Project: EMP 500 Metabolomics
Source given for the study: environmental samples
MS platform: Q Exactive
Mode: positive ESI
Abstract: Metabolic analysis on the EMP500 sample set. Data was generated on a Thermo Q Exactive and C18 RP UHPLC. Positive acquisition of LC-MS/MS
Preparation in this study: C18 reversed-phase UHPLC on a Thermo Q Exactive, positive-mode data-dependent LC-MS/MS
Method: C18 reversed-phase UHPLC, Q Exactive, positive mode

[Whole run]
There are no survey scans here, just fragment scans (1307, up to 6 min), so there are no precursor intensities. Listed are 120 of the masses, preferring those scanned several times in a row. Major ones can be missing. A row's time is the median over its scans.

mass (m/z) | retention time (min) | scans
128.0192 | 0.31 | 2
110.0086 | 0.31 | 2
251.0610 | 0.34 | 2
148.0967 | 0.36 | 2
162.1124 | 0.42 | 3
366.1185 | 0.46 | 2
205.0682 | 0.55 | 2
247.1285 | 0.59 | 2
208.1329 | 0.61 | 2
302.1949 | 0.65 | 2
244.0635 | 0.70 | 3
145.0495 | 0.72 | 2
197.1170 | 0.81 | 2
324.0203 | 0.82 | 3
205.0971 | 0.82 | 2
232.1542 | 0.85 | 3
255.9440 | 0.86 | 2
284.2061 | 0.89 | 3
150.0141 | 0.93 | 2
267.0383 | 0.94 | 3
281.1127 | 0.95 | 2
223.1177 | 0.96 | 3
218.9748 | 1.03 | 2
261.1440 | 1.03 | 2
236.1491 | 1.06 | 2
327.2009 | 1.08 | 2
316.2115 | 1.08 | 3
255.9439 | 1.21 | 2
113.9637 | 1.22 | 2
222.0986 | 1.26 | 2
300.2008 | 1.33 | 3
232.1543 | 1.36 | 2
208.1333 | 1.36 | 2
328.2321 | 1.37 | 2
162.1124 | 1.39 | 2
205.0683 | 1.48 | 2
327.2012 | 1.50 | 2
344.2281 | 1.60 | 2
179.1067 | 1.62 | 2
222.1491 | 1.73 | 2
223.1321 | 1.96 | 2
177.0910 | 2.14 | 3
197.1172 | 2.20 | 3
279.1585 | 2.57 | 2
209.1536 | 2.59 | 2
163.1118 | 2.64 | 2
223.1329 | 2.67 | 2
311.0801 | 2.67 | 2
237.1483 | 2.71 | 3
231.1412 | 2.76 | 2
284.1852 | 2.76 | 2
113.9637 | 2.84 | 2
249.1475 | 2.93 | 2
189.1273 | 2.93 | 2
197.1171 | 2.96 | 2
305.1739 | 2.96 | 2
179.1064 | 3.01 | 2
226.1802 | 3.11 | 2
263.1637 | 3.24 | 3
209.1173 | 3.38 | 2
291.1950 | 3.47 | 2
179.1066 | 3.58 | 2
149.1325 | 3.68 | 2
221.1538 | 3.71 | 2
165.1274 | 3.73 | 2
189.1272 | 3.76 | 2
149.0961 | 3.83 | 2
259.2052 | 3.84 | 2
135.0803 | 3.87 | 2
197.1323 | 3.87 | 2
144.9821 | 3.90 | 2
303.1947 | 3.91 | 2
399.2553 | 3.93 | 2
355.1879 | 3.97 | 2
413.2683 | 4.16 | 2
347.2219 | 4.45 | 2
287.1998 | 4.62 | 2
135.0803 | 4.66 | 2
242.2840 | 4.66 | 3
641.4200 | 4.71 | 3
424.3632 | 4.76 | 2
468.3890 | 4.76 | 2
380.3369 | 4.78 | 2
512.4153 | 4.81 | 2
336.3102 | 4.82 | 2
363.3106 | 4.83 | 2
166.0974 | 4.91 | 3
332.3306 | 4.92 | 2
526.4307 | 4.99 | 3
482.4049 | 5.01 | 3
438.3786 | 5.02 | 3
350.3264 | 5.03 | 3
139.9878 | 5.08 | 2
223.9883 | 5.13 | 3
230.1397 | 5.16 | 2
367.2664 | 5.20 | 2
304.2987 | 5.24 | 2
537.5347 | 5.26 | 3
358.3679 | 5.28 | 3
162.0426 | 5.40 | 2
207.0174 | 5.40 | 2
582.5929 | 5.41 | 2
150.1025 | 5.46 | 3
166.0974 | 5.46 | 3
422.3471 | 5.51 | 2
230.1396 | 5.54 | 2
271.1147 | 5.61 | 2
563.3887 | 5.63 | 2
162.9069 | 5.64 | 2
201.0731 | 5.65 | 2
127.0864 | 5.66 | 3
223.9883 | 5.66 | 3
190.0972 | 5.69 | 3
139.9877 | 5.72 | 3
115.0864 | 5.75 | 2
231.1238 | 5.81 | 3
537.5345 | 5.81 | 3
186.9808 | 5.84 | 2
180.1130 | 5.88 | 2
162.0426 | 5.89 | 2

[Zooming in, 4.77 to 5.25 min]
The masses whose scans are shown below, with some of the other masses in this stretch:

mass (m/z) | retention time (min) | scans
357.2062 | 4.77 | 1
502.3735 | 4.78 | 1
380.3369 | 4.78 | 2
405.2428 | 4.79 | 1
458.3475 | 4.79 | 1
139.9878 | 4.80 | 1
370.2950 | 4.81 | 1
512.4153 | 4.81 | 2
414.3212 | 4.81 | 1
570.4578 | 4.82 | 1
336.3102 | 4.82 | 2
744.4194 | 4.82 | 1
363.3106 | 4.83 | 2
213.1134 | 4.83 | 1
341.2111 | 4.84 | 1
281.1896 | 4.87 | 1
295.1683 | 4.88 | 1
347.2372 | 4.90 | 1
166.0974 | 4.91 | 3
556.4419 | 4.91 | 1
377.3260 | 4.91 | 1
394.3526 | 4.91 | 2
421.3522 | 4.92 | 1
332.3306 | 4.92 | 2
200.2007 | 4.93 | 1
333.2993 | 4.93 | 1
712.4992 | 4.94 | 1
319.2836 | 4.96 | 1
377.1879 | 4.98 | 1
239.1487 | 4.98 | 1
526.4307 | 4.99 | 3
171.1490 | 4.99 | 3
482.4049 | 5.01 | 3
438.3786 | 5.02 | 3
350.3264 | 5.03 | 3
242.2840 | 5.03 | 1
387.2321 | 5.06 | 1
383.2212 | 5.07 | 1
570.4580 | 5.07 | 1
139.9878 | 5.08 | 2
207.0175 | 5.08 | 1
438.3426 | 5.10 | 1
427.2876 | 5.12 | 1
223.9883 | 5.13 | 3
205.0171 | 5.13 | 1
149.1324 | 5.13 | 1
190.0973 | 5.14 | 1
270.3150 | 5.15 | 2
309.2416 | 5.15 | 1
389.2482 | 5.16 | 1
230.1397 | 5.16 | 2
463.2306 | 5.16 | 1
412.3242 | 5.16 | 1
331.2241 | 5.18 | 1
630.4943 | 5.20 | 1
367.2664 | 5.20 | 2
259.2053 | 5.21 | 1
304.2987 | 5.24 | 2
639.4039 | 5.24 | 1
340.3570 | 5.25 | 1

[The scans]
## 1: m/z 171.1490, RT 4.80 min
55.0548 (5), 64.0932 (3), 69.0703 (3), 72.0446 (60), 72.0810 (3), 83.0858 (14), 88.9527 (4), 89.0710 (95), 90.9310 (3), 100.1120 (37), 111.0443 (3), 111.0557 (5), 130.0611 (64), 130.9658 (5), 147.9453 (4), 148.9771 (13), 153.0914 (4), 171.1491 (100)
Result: Ion C9H19N2O+, likely [M+H]+ of C9H18N2O; structure open. Confidence 0.92.

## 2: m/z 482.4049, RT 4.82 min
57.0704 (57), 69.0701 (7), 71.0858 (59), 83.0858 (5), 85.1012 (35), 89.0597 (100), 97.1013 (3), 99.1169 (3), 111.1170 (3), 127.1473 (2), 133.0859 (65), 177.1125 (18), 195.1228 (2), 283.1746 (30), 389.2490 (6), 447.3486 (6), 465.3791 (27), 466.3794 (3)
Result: Ion C25H56NO7+, likely [M+NH4]+ of C25H52O7; structure open. Confidence 0.99.

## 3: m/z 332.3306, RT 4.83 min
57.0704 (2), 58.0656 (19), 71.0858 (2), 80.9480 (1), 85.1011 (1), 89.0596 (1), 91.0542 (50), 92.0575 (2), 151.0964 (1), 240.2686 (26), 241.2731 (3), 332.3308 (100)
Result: Ion formula C23H42N+; adduct and structure open. Confidence 1.00. Class: Benzene and substituted derivatives.

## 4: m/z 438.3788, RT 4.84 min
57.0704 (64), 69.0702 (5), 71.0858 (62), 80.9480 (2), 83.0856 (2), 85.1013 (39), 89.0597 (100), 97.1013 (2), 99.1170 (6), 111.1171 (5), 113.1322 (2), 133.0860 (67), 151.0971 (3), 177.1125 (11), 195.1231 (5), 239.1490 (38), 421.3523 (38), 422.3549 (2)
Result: Ion C23H52NO6+, likely [M+NH4]+ of C23H48O6; structure open. Confidence 0.99.

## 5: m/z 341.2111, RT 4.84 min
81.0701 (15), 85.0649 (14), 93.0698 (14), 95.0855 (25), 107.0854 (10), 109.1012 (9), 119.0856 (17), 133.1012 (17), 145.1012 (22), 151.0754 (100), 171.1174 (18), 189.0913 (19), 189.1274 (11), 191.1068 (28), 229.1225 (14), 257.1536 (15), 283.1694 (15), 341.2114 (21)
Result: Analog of 17alpha-Ethinylestradiol-3-methylether (C#CC1(O)CCC2C3CCc4cc(OC)ccc4C3CCC21C); mass difference +30.0106, +CH2O. 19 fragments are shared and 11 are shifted. Formula C22H28O3, [M+H]+. The formula is firmer than the structure.

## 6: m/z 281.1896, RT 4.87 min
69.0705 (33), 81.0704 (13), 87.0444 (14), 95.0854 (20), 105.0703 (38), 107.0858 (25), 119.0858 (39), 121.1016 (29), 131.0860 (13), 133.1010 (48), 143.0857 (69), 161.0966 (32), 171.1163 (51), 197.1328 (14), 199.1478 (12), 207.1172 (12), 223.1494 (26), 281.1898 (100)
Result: Ion formula C20H25O+; adduct and structure open. Confidence 1.00.

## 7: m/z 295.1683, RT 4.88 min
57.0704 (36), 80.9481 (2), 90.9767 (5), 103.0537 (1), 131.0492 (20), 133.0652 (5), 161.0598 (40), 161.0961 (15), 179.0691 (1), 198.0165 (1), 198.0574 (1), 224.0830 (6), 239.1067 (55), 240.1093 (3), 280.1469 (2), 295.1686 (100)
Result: Neutral losses: C4H8 to 239.1067. Tentatively 1-(4-tert-butylphenyl)-3-(4-methoxyphenyl)prop-2-en-1-one, COc1ccc(C=CC(=O)c2ccc(C(C)(C)C)cc2)cc1 (C20H22O2, [M+H]+). Confidence 0.54.
Ranked candidates for C20H22O2 [M+H]+: 1-(4-tert-butylphenyl)-3-(4-methoxyphenyl)prop-2-en-1-one, COc1ccc(C=CC(=O)c2ccc(C(C)(C)C)cc2)cc1: 0.54 | 1-(4-tert-butylphenyl)-3-(3-methoxyphenyl)prop-2-en-1-one, COc1cccc(C=CC(=O)c2ccc(C(C)(C)C)cc2)c1: 0.04 | other: 0.42

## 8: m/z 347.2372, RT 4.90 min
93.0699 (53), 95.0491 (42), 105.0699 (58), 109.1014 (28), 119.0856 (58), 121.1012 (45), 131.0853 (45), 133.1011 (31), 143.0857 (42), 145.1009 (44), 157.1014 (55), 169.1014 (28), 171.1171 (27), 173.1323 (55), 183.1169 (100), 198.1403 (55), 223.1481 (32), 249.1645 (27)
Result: Ion formula probably C25H31O+. Confidence 0.59.

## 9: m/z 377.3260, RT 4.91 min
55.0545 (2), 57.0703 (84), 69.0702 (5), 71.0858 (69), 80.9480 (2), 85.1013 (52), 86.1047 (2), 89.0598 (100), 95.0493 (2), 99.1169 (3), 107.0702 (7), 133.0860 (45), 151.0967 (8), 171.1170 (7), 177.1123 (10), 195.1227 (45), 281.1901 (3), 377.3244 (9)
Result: [M+H]+ of C21H44O5; a weak lead is 2-[2-[2-(2-tridecoxyethoxy)ethoxy]ethoxy]ethanol, CCCCCCCCCCCCCOCCOCCOCCOCCO or something close to it. Confidence 0.58. Class: Organooxygen compounds.

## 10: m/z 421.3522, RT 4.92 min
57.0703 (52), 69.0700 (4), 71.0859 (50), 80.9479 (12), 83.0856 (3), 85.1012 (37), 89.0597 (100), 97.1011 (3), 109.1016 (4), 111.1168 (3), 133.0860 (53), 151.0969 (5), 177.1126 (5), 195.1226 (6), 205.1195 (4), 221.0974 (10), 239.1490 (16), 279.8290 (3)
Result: Ion C23H49O6+, likely [M+H]+ of C23H48O6; structure open. Confidence 0.97.
Ranked candidates for C23H48O6 [M+H]+: 2-[2-[2-[2-(2-tridecoxyethoxy)ethoxy]ethoxy]ethoxy]ethanol, CCCCCCCCCCCCCOCCOCCOCCOCCOCCO: 0.48 | other: 0.52

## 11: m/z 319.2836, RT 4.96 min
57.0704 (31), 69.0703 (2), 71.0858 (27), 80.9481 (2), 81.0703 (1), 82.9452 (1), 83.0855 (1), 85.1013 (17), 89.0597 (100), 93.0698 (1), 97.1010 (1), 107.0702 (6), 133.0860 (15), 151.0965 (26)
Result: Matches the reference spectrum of Triethylene Glycol Monododecyl Ether. Formula C18H38O4, ion [M+H]+, structure CCCCCCCCCCCCOCCOCCOCCO. The spectrum does not place double bonds or branches.

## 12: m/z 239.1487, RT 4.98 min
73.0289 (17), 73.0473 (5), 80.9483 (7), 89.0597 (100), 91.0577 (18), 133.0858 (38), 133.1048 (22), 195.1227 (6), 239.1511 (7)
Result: Ion formula C10H23O6+; adduct and structure open. May be an in-source fragment. Confidence 0.99.

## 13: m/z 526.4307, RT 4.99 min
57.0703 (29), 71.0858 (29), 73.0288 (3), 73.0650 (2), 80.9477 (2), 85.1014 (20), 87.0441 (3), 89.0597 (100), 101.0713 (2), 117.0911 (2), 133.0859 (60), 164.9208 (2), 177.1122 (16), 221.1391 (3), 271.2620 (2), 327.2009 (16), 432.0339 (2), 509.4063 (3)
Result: Likely CCCCCCCCCCCCCOCCOCCOCCOCCOCCOCCOCCO or a close isomer (C27H56O8, [M+NH4]+). Confidence 0.70.

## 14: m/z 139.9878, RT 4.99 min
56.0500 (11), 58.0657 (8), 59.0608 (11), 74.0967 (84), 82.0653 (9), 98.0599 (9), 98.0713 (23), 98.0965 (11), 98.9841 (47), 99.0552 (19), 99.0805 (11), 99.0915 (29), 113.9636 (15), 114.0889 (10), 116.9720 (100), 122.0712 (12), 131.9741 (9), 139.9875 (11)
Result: Likely inorganic or metal-containing ion. This scan alone may not settle the call. Confidence 0.78.

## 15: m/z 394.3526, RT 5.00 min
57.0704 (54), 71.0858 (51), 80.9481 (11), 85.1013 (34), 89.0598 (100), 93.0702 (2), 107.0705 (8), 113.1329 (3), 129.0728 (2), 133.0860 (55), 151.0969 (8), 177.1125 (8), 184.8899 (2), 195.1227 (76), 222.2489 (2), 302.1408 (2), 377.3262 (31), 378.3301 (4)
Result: Elutes with scan 9, and together they fit one molecule, C21H44O5, as [M+H]+ there and [M+NH4]+ here. That would make the ion C21H48NO5+.

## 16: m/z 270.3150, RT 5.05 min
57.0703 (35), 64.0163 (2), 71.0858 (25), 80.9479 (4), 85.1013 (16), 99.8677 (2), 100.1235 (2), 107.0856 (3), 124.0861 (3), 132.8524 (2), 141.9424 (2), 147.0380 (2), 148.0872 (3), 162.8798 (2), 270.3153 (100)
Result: Ion formula C18H40N+; adduct and structure open. Confidence 1.00. Class: Organonitrogen compounds.

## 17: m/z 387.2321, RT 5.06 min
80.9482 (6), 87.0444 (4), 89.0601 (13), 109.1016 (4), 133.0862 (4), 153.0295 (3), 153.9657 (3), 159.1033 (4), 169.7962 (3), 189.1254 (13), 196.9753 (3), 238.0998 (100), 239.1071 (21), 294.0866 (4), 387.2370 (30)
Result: Small ions: 89.0601 C4H9O2+. Formula candidates: C27H31O2+, score 0.83.

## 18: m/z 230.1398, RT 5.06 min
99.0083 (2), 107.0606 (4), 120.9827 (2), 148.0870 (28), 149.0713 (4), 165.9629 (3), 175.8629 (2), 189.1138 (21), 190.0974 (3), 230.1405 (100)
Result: Ion formula C12H16N5+; adduct and structure open. Confidence 0.94.

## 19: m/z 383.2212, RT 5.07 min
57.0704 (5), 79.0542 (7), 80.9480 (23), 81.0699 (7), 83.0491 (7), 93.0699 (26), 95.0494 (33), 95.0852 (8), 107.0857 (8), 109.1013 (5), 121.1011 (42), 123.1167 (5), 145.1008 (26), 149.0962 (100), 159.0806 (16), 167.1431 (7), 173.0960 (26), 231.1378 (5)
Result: Ion formula C24H31O4+; adduct and structure open. Confidence 0.94.

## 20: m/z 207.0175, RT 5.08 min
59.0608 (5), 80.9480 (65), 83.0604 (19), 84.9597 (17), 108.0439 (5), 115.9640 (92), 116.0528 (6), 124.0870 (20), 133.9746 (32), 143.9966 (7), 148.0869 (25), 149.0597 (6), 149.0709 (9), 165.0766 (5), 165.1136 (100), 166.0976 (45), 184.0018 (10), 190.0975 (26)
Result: Small ions: 83.0604 C4H7N2+, 59.0608 C2H7N2+.

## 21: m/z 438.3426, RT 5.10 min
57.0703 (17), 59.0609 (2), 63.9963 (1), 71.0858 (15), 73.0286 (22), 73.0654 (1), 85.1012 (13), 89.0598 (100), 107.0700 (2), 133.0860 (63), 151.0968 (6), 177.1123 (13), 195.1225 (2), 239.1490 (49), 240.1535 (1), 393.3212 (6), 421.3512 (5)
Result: Ion C22H48NO7+, likely [M+NH4]+ of C22H44O7; structure open. Confidence 0.85.

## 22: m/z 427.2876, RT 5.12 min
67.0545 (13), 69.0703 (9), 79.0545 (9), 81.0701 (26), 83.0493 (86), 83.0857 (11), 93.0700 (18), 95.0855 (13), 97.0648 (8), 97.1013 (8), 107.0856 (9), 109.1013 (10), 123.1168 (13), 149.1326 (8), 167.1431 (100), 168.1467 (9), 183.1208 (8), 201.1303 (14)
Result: Ion formula probably C24H43O4S+. Confidence 0.59.

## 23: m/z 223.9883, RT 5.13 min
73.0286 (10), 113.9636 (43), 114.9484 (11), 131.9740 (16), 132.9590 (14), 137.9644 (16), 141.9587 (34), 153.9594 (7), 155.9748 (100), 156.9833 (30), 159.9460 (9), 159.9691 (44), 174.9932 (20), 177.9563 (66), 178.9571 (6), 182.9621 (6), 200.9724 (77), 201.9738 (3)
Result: Likely inorganic or metal-containing ion. Confidence 0.80.

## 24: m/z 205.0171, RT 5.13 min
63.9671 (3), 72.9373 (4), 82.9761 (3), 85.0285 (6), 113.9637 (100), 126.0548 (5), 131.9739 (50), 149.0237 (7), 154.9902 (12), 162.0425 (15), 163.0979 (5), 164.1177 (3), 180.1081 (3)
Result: Likely inorganic or metal-containing ion. Confidence 0.80.

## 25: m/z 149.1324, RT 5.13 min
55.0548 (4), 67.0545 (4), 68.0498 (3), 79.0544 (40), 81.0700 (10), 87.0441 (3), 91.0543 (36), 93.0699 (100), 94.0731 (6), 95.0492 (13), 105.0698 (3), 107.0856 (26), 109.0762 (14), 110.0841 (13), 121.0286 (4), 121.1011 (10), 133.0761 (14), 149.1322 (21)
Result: Ion formula C11H17+; adduct and structure open. Confidence 0.99.

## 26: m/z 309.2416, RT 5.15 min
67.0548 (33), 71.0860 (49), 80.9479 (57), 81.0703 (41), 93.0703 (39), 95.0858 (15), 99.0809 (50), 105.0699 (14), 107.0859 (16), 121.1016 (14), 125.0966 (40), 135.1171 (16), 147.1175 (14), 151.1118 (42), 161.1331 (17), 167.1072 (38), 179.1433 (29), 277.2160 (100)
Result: Neutral losses: CH4O to 277.2160. A weak lead: FA 18:3;O methyl ester, C19H32O3, [M+H]+. Confidence 0.61.

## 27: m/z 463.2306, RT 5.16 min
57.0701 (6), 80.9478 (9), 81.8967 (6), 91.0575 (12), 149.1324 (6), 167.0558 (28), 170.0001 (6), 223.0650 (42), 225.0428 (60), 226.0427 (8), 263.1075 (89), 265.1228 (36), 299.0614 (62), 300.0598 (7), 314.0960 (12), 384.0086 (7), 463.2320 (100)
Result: Small ions: 149.1324 C11H17+, 57.0701 C4H9+.

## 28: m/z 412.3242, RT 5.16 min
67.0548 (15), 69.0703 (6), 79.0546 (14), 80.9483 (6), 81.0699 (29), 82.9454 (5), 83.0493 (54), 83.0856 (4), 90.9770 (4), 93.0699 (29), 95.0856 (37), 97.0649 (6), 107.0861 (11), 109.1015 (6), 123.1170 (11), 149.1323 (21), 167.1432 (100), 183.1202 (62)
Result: Small ions: 167.1432 C11H19O+, 95.0856 C7H11+, 93.0699 C7H9+, 83.0493 C5H7O+, 81.0699 C6H9+. Formula candidates: C24H46NO2S+, score 0.85. The first would be C24H45NO2S as [M+H]+.

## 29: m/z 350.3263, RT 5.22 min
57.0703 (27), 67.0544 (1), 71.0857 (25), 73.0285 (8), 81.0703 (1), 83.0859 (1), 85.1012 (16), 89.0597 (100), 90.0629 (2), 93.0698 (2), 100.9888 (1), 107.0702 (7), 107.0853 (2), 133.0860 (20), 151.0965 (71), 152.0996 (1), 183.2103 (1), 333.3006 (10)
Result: Neutral losses: NH3 to 333.3006. [M+NH4]+ of C19H40O4; a weak lead is 2-[2-(2-tridecoxyethoxy)ethoxy]ethanol, CCCCCCCCCCCCCOCCOCCOCCO or something close to it. Confidence 0.58.

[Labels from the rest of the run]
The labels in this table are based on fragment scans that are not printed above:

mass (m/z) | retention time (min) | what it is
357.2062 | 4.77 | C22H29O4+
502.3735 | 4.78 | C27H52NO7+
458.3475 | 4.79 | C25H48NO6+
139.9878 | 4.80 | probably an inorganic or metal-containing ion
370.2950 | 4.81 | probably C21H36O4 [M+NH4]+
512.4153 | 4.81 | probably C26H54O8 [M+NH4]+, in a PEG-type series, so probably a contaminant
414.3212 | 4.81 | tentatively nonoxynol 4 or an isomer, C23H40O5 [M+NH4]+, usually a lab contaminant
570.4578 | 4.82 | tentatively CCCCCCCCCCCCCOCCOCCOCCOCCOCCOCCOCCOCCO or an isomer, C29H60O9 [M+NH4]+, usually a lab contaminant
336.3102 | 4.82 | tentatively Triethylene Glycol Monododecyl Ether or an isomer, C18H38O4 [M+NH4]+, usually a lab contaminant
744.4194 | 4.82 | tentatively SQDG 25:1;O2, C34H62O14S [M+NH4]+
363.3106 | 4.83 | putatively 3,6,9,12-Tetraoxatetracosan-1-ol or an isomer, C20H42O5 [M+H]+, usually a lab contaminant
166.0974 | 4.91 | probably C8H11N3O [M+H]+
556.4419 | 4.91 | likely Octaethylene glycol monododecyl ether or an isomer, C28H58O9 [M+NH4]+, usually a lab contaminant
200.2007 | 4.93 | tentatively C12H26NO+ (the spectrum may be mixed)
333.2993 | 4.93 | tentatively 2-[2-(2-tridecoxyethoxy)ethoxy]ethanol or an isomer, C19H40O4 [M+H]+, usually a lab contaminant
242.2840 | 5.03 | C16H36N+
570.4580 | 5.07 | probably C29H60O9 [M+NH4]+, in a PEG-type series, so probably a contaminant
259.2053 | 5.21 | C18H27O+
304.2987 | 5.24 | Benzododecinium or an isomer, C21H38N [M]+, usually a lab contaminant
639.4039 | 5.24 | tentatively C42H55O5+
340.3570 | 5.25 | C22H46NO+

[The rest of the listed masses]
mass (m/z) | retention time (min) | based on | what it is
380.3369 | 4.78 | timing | probably [M+NH4]+ of the molecule that gives 363.3106 (putatively 3,6,9,12-Tetraoxatetracosan-1-ol or an isomer), usually a lab contaminant
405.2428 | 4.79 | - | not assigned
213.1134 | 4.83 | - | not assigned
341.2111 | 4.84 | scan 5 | probably C22H28O3 [M+H]+
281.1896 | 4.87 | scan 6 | C20H25O+
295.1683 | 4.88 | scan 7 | tentatively 1-(4-tert-butylphenyl)-3-(4-methoxyphenyl)prop-2-en-1-one, C20H22O2 [M+H]+
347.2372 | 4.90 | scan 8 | tentatively C25H31O+
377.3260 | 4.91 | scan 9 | tentatively 2-[2-[2-(2-tridecoxyethoxy)ethoxy]ethoxy]ethanol or an isomer, C21H44O5 [M+H]+, usually a lab contaminant
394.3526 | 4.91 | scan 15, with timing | probably [M+NH4]+ of the molecule that gives 377.3260 (C21H44O5), usually a lab contaminant
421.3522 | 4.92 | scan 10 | probably C23H48O6 [M+H]+
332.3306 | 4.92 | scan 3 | C23H42N+
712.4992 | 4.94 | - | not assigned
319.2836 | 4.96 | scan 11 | putatively Triethylene Glycol Monododecyl Ether or an isomer, C18H38O4 [M+H]+, usually a lab contaminant
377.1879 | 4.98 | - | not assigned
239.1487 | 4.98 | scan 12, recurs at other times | C10H23O6+ (perhaps background, or a peak's tail)
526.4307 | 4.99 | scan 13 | likely CCCCCCCCCCCCCOCCOCCOCCOCCOCCOCCOCCO or an isomer, C27H56O8 [M+NH4]+, usually a lab contaminant
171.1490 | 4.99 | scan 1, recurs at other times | probably C9H18N2O [M+H]+ (perhaps background, or a peak's tail)
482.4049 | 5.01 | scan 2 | probably C25H52O7 [M+NH4]+, in a PEG-type series, so probably a contaminant
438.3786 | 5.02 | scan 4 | probably C23H48O6 [M+NH4]+, in a PEG-type series, so probably a contaminant
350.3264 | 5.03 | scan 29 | tentatively 2-[2-(2-tridecoxyethoxy)ethoxy]ethanol or an isomer, C19H40O4 [M+NH4]+, usually a lab contaminant
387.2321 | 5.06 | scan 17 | not assigned
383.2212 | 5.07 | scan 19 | C24H31O4+
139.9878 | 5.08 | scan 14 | probably an inorganic or metal-containing ion
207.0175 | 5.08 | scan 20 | not assigned
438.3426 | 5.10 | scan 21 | probably C22H44O7 [M+NH4]+
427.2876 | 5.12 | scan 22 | tentatively C24H43O4S+
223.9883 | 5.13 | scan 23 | probably an inorganic or metal-containing ion
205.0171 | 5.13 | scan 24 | probably an inorganic or metal-containing ion
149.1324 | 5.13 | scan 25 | C11H17+
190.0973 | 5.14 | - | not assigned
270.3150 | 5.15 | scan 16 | C18H40N+
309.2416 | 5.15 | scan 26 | tentatively FA 18:3;O methyl ester, C19H32O3 [M+H]+
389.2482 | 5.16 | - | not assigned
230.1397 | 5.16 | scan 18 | C12H16N5+
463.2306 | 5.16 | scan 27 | not assigned
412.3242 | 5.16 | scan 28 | not assigned
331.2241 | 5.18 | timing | probably [M+Na]+ of the molecule that gives 309.2416 (tentatively FA 18:3;O methyl ester)
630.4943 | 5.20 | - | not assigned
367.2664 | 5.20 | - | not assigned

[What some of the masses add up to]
- At 4.83 min, 2 masses probably come from one molecule, putatively 3,6,9,12-Tetraoxatetracosan-1-ol or an isomer (C20H42O5), usually a lab contaminant: 363.3106 [M+H]+ and 380.3369 [M+NH4]+.
- At 4.91 min, 2 masses probably come from one molecule, tentatively 2-[2-[2-(2-tridecoxyethoxy)ethoxy]ethoxy]ethanol or an isomer (C21H44O5), usually a lab contaminant: 377.3260 [M+H]+ and 394.3526 [M+NH4]+.
- At 5.15 min, 2 masses probably come from one molecule, tentatively FA 18:3;O methyl ester (C19H32O3): 309.2416 [M+H]+ and 331.2241 [M+Na]+.